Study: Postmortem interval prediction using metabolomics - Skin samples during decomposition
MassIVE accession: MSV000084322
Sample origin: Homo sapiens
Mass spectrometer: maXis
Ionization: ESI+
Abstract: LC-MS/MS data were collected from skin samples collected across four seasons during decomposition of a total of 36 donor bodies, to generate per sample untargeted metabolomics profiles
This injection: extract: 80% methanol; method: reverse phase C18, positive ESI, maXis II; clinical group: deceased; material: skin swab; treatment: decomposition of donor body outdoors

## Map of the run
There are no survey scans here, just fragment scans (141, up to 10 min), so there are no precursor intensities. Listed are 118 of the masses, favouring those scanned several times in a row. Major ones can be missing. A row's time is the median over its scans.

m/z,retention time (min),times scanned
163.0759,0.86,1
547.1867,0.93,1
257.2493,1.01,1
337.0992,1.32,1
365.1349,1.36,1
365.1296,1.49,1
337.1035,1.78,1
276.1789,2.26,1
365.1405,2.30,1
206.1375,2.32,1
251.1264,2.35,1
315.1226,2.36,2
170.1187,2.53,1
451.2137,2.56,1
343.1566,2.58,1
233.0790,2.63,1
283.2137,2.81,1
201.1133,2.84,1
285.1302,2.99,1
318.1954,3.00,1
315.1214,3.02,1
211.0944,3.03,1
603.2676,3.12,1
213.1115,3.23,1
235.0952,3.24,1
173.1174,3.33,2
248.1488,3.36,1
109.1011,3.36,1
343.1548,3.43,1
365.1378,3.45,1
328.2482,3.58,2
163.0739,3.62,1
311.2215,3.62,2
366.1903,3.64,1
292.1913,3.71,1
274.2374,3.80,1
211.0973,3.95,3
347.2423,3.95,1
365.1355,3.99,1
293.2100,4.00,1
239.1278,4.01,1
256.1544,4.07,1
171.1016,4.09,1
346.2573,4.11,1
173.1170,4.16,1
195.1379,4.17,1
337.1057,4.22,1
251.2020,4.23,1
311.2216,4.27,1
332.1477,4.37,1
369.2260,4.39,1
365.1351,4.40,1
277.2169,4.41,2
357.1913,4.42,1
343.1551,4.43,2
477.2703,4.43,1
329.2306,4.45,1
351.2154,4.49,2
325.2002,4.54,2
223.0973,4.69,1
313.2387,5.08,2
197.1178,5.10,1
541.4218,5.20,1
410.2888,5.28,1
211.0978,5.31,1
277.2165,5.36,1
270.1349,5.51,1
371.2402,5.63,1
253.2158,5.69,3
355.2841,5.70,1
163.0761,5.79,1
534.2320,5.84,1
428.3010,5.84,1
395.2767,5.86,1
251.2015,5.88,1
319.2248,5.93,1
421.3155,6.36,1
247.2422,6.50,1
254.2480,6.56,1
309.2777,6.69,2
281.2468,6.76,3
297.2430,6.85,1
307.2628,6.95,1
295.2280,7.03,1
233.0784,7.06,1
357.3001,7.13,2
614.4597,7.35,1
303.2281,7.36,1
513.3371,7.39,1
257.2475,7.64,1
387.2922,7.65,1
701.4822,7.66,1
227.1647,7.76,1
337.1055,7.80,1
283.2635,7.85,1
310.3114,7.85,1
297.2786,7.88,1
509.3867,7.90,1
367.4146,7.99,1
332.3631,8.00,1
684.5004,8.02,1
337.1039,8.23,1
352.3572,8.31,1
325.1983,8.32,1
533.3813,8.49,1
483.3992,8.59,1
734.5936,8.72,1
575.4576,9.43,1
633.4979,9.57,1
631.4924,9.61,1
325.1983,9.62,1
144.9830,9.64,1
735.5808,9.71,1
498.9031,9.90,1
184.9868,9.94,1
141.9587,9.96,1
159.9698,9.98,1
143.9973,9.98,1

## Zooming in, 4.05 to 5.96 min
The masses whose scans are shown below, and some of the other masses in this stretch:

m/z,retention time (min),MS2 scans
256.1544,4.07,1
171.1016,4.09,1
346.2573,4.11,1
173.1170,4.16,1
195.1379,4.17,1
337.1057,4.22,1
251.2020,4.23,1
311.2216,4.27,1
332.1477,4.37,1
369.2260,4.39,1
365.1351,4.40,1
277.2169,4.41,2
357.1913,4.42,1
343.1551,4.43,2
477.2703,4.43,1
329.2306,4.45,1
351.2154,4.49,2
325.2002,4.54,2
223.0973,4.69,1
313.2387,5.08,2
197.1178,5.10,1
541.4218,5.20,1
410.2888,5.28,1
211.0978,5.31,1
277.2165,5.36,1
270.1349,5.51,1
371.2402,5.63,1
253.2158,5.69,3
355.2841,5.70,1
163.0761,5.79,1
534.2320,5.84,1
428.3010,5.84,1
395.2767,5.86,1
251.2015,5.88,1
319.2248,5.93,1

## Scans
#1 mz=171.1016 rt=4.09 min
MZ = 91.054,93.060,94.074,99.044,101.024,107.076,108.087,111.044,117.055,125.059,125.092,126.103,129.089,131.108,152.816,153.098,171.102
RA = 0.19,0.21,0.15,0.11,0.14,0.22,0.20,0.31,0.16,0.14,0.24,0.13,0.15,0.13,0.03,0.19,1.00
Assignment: Ion C9H15O3+, likely [M+H]+ of C9H14O3; structure open.

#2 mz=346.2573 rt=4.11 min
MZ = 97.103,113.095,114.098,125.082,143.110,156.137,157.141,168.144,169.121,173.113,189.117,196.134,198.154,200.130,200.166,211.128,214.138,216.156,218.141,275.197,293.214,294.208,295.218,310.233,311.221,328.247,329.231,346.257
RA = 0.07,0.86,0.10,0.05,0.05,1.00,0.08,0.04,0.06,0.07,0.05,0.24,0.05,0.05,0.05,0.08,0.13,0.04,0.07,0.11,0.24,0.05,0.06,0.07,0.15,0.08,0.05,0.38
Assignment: Tentative composition C18H36NO5+. (p = 0.58).
Assigned peaks: m/z 346.257 C18H36NO5+ (precursor); m/z 329.231 C18H33O5+ (loss of NH3); m/z 328.247 C18H34NO4+ (loss of H2O); m/z 311.221 C18H31O4+ (loss of H2O + NH3); m/z 294.208 C17H28NO3+; m/z 293.214 C18H29O3+ (loss of 2 H2O + NH3); m/z 218.141 C10H20NO4+; m/z 200.166 C11H22NO2+; m/z 200.130 C10H18NO3+; m/z 169.121 C10H17O2+; m/z 156.137 C9H18NO+; m/z 113.095 C7H13O+

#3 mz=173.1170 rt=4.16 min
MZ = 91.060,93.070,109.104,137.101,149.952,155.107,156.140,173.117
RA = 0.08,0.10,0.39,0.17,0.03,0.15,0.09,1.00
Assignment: Composition C9H17O3+; not identified further. This scan alone may not settle the call.

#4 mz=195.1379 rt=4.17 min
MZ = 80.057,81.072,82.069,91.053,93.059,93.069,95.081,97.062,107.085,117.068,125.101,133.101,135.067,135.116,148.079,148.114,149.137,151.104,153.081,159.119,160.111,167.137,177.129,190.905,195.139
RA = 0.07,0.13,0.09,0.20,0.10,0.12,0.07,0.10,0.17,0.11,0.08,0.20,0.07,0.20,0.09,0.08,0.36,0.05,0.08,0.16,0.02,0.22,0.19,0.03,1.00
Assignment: Ion C12H19O2+, likely [M+H]+ of C12H18O2; structure open.

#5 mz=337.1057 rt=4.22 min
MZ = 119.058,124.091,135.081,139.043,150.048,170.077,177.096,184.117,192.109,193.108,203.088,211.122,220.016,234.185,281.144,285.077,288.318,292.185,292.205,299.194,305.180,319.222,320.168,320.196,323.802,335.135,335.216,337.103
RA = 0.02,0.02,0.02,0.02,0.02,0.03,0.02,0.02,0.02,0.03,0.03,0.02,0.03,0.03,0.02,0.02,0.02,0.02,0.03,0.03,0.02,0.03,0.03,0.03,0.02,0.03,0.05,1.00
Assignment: Tentative composition C18H18NaO5+. Another ion of the same compound would help confirm this.

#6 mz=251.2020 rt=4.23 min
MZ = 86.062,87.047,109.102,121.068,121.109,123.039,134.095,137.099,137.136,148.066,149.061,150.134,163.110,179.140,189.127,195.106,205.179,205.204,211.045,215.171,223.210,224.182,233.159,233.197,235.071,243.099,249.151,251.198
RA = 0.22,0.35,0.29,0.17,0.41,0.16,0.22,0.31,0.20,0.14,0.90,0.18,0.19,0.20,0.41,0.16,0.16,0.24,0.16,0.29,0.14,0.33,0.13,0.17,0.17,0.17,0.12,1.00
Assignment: Tentative composition C16H27O2+. This scan alone may not settle the call. Much of the strong signal is not assigned to this ion.

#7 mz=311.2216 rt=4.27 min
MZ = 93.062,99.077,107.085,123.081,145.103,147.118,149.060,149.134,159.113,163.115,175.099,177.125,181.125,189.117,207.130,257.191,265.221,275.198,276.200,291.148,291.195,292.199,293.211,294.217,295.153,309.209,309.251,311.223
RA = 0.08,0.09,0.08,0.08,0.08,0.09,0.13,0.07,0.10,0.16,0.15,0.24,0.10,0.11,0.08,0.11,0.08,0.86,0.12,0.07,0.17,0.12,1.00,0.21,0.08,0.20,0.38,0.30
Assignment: Ion C18H31O4+, likely [M+H]+ of C18H30O4; structure open. (p = 0.80). Likely class: Fatty Acyls.
Assigned peaks: m/z 311.223 C18H31O4+ (precursor); m/z 293.211 C18H29O3+ (loss of H2O); m/z 275.198 C18H27O2+ (loss of 2 H2O); m/z 257.191 C18H25O+ (loss of 3 H2O); m/z 149.134 C11H17+; m/z 149.060 C9H9O2+; m/z 147.118 C11H15+; m/z 123.081 C8H11O+; m/z 107.085 C8H11+

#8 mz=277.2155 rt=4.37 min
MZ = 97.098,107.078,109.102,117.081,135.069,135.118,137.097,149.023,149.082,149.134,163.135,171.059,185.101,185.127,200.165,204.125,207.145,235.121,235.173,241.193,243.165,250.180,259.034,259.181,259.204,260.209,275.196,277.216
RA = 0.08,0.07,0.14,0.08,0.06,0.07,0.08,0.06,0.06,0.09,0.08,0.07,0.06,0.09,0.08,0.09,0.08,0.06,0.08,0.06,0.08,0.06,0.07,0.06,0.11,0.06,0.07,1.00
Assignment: Tentative composition C18H29O2+.

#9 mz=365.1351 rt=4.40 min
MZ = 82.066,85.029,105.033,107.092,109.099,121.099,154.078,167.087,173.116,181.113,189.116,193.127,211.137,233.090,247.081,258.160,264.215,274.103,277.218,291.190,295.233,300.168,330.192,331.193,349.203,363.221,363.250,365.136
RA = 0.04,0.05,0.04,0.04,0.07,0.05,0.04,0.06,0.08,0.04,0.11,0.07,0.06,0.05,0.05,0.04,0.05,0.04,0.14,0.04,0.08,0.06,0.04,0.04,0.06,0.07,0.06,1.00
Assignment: Fragments with one fitting formula: 85.029 C4H5O2+, 82.066 C5H8N+.

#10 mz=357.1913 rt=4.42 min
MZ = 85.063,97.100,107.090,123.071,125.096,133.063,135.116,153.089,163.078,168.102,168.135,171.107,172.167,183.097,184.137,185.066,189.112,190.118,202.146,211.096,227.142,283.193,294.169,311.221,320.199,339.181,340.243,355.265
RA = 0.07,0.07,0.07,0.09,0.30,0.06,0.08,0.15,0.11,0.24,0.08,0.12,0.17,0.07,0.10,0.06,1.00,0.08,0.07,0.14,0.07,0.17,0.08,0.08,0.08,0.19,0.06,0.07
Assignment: Tentative composition C19H25N4O3+. (p = 0.58).
Assigned peaks: m/z 339.181 C19H23N4O2+ (loss of H2O); m/z 283.193 C17H23N4+ (loss of C2H2O3); m/z 227.142 C16H19O+; m/z 189.112 C10H13N4+; m/z 185.066 C6H9N4O3+; m/z 168.102 C9H14NO2+; m/z 135.116 C10H15+; m/z 125.096 C8H13O+; m/z 97.100 C7H13+
Possible structures for C19H24N4O3 [M+H]+ (probability): COc1cc(C(C)(C)C#Cc2c(C)nc(N)nc2N)cc(OC)c1OC 0.38; CCC(C#Cc1c(C)nc(N)nc1N)c1cc(OC)c(OC)c(OC)c1 0.06; none of these 0.56

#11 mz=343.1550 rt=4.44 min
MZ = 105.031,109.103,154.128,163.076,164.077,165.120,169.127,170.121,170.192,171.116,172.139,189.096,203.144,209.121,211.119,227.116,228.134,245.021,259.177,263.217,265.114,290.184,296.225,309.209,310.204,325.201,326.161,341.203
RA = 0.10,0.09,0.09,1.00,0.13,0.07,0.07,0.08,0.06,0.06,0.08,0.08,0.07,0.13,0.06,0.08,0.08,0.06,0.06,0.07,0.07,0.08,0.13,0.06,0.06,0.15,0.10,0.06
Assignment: Tentatively Di(propylene glycol) dibenzoate, CC(COCC(C)OC(=O)c1ccccc1)OC(=O)c1ccccc1 or a related isomer (C20H22O5, [M+H]+). (p = 0.58).
Assigned peaks: m/z 203.144 C14H19O+; m/z 171.116 C13H15+; m/z 163.076 C10H11O2+; m/z 109.103 C8H13+
Possible structures for C20H22O5 [M+H]+ (probability): Di(propylene glycol) dibenzoate, CC(COCC(C)OC(=O)c1ccccc1)OC(=O)c1ccccc1 0.43; none of these 0.57

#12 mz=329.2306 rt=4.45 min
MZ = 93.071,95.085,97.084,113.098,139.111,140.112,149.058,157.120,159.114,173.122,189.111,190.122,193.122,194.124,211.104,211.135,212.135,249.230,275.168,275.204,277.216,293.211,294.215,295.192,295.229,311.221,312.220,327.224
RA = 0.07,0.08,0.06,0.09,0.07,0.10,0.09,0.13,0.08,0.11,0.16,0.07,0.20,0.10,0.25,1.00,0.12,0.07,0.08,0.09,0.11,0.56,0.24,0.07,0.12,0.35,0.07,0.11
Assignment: Tentative composition C18H33O5+. (p = 0.86).
Assigned peaks: m/z 311.221 C18H31O4+ (loss of H2O); m/z 295.192 C17H27O4+; m/z 293.211 C18H29O3+ (loss of 2 H2O); m/z 275.204 C18H27O2+ (loss of 3 H2O); m/z 211.135 C12H19O3+; m/z 189.111 C9H17O4+; m/z 139.111 C9H15O+; m/z 113.098 C7H13O+; m/z 95.085 C7H11+; m/z 93.071 C7H9+

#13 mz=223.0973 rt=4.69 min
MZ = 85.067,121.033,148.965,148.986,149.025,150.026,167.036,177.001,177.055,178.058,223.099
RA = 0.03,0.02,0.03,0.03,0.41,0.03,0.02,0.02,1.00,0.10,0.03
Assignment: [M+H]+ of C12H14O4, probably Diethyl phthalate, CCOC(=O)c1ccccc1C(=O)OCC. This scan alone may not settle the call. (p = 0.75).
Assigned peaks: m/z 223.099 C12H15O4+ (precursor); m/z 177.055 C10H9O3+ (loss of C2H6O); m/z 149.025 C8H5O3+ (loss of C4H10O)
Possible structures for C12H14O4 [M+H]+ (probability): Diethyl phthalate, CCOC(=O)c1ccccc1C(=O)OCC 0.75; 3,3-diethoxy-2-benzofuran-1-one, CCOC1(OCC)OC(=O)c2ccccc21 0.06; none of these 0.19

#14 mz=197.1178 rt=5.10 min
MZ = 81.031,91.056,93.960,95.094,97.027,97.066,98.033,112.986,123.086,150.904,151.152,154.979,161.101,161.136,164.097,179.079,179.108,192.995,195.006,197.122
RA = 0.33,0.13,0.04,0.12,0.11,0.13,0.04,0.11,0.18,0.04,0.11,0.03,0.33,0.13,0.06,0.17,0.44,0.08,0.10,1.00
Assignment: Mass differences fit H2O to 179.108. Fragments with one fitting formula: 97.066 C6H9O+.

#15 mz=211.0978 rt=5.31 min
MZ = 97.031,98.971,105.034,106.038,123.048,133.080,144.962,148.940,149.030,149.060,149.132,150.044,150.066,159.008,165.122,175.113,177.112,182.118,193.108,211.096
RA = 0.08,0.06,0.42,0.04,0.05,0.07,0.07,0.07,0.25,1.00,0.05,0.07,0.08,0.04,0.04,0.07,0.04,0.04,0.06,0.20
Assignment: [M+H]+ of C11H14O4; best candidate, uncertain: 2-(2-Hydroxyethoxy)ethyl benzoate, O=C(OCCOCCO)c1ccccc1. (p = 0.68). Likely class: Benzene and substituted derivatives. This scan alone may not settle the call.
Assigned peaks: m/z 211.096 C11H15O4+ (precursor); m/z 149.060 C9H9O2+ (loss of C2H6O2); m/z 105.034 C7H5O+
Possible structures for C11H14O4 [M+H]+ (probability): 2-(2-Hydroxyethoxy)ethyl benzoate, O=C(OCCOCCO)c1ccccc1 0.68; none of these 0.32

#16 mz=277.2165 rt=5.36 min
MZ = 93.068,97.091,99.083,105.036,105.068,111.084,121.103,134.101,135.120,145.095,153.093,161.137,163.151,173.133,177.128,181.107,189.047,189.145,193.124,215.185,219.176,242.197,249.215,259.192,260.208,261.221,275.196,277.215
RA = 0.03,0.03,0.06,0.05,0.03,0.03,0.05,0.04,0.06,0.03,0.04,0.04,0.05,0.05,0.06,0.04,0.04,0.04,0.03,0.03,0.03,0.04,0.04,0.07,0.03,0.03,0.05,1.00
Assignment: Composition C18H29O2+; not identified further. This scan alone may not settle the call.

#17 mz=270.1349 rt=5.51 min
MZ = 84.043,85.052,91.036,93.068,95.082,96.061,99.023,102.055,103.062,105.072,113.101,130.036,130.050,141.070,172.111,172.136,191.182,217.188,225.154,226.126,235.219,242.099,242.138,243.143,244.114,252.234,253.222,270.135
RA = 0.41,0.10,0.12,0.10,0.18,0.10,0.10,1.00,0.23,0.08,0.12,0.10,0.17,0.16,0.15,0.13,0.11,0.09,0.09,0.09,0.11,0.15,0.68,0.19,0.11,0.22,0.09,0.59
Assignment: Fragments with one fitting formula: 102.055 C4H8NO2+.

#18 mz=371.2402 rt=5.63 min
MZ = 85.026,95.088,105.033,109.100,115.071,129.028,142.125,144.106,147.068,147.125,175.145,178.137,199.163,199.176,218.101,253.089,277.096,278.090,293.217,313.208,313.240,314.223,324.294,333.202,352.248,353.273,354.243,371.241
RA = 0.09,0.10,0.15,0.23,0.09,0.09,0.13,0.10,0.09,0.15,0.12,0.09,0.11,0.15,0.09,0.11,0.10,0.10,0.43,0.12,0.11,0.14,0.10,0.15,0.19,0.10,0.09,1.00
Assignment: Fragments with one fitting formula: 147.125 C5H15N4O+.

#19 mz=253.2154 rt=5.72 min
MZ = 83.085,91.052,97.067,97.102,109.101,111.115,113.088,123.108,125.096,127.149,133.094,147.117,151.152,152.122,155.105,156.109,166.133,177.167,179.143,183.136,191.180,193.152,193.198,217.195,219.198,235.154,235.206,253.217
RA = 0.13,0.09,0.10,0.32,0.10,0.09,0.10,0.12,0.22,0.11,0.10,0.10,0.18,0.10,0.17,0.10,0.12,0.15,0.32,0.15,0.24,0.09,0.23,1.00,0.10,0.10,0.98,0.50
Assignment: Ion C16H29O2+, likely [M+H]+ of C16H28O2; structure open. (p = 0.78).
Assigned peaks: m/z 253.217 C16H29O2+ (precursor); m/z 235.206 C16H27O+ (loss of H2O); m/z 217.195 C16H25+ (loss of 2 H2O); m/z 191.180 C14H23+ (loss of C2H6O2); m/z 183.136 C11H19O2+ (loss of C5H10); m/z 179.143 C12H19O+ (loss of C4H10O); m/z 155.105 C9H15O2+ (loss of C7H14); m/z 127.149 C9H19+; m/z 125.096 C8H13O+; m/z 111.115 C8H15+; m/z 109.101 C8H13+; m/z 97.102 C7H13+; m/z 83.085 C6H11+
Possible structures for C16H28O2 [M+H]+ (probability): 12-pentyl-1-oxacyclododec-7-en-2-one, CCCCCC1CCCC=CCCCCC(=O)O1 0.29; 6-[(E)-undec-1-enyl]oxan-2-one, CCCCCCCCCC=CC1CCCC(=O)O1 0.11; 5-[3-(2,4-diethylcyclopentyl)propyl]oxolan-2-one, CCC1CC(CC)C(CCCC2CCC(=O)O2)C1 0.03; none of these 0.57

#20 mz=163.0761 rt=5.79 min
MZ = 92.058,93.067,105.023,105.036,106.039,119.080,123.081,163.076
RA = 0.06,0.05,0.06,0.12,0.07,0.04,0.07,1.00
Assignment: Composition C10H11O2+; not identified further. This scan alone may not settle the call.

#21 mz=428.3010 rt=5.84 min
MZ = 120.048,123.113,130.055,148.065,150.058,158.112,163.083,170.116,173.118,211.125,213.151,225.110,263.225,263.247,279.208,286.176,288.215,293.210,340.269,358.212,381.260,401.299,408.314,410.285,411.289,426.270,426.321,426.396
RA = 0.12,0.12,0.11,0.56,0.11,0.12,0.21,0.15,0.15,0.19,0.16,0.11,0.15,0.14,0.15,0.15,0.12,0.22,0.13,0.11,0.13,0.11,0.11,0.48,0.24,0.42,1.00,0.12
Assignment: Composition C23H42NO6+; not identified further. This scan alone may not settle the call. Much of the strong signal is not assigned to this ion.

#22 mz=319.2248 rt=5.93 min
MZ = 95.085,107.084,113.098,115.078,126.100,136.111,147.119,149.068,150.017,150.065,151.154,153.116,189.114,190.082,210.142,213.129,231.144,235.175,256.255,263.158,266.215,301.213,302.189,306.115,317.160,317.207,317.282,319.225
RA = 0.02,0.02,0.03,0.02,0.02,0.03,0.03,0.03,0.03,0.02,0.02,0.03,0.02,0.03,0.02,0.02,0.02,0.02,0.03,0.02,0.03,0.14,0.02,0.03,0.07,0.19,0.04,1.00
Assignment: Tentative composition C20H31O3+. This scan alone may not settle the call.

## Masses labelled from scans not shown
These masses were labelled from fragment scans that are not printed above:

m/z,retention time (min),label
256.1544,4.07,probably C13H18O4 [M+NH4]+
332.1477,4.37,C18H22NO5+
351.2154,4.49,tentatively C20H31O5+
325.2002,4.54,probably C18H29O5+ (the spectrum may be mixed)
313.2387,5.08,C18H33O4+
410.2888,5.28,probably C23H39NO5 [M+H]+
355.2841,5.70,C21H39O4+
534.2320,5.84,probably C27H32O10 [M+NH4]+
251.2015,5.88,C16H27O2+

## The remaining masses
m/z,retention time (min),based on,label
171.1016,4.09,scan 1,probably C9H14O3 [M+H]+
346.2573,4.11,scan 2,tentatively C18H36NO5+
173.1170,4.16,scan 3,probably C9H17O3+
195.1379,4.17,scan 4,probably C12H18O2 [M+H]+
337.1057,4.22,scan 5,tentatively C18H18NaO5+
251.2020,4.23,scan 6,tentatively C16H27O2+ (the spectrum may be mixed)
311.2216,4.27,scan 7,probably C18H30O4 [M+H]+
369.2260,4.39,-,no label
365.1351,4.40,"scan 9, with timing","probably [M+Na]+ of the molecule that gives 343.1551 (tentatively Di(propylene glycol) dibenzoate or an isomer), usually a lab contaminant"
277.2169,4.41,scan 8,tentatively C18H29O2+
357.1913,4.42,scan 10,tentatively C19H25N4O3+
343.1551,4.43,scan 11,"tentatively Di(propylene glycol) dibenzoate or an isomer, C20H22O5 [M+H]+, usually a lab contaminant"
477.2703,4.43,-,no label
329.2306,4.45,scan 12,tentatively C18H33O5+
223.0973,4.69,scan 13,"likely Diethyl phthalate, C12H14O4 [M+H]+, usually a lab contaminant"
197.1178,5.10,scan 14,no label
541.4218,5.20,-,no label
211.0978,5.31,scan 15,"tentatively 2-(2-Hydroxyethoxy)ethyl benzoate, C11H14O4 [M+H]+, usually a lab contaminant"
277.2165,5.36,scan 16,probably C18H29O2+
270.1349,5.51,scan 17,no label
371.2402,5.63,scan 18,no label
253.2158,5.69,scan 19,probably C16H28O2 [M+H]+
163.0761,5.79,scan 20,probably C10H11O2+
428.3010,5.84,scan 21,probably C23H42NO6+ (the spectrum may be mixed)
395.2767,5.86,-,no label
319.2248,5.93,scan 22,tentatively C20H31O3+

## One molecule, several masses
- At 4.43 min, 2 masses probably come from one molecule, tentatively Di(propylene glycol) dibenzoate or an isomer (C20H22O5), usually a lab contaminant: 343.1551 [M+H]+ and 365.1351 [M+Na]+.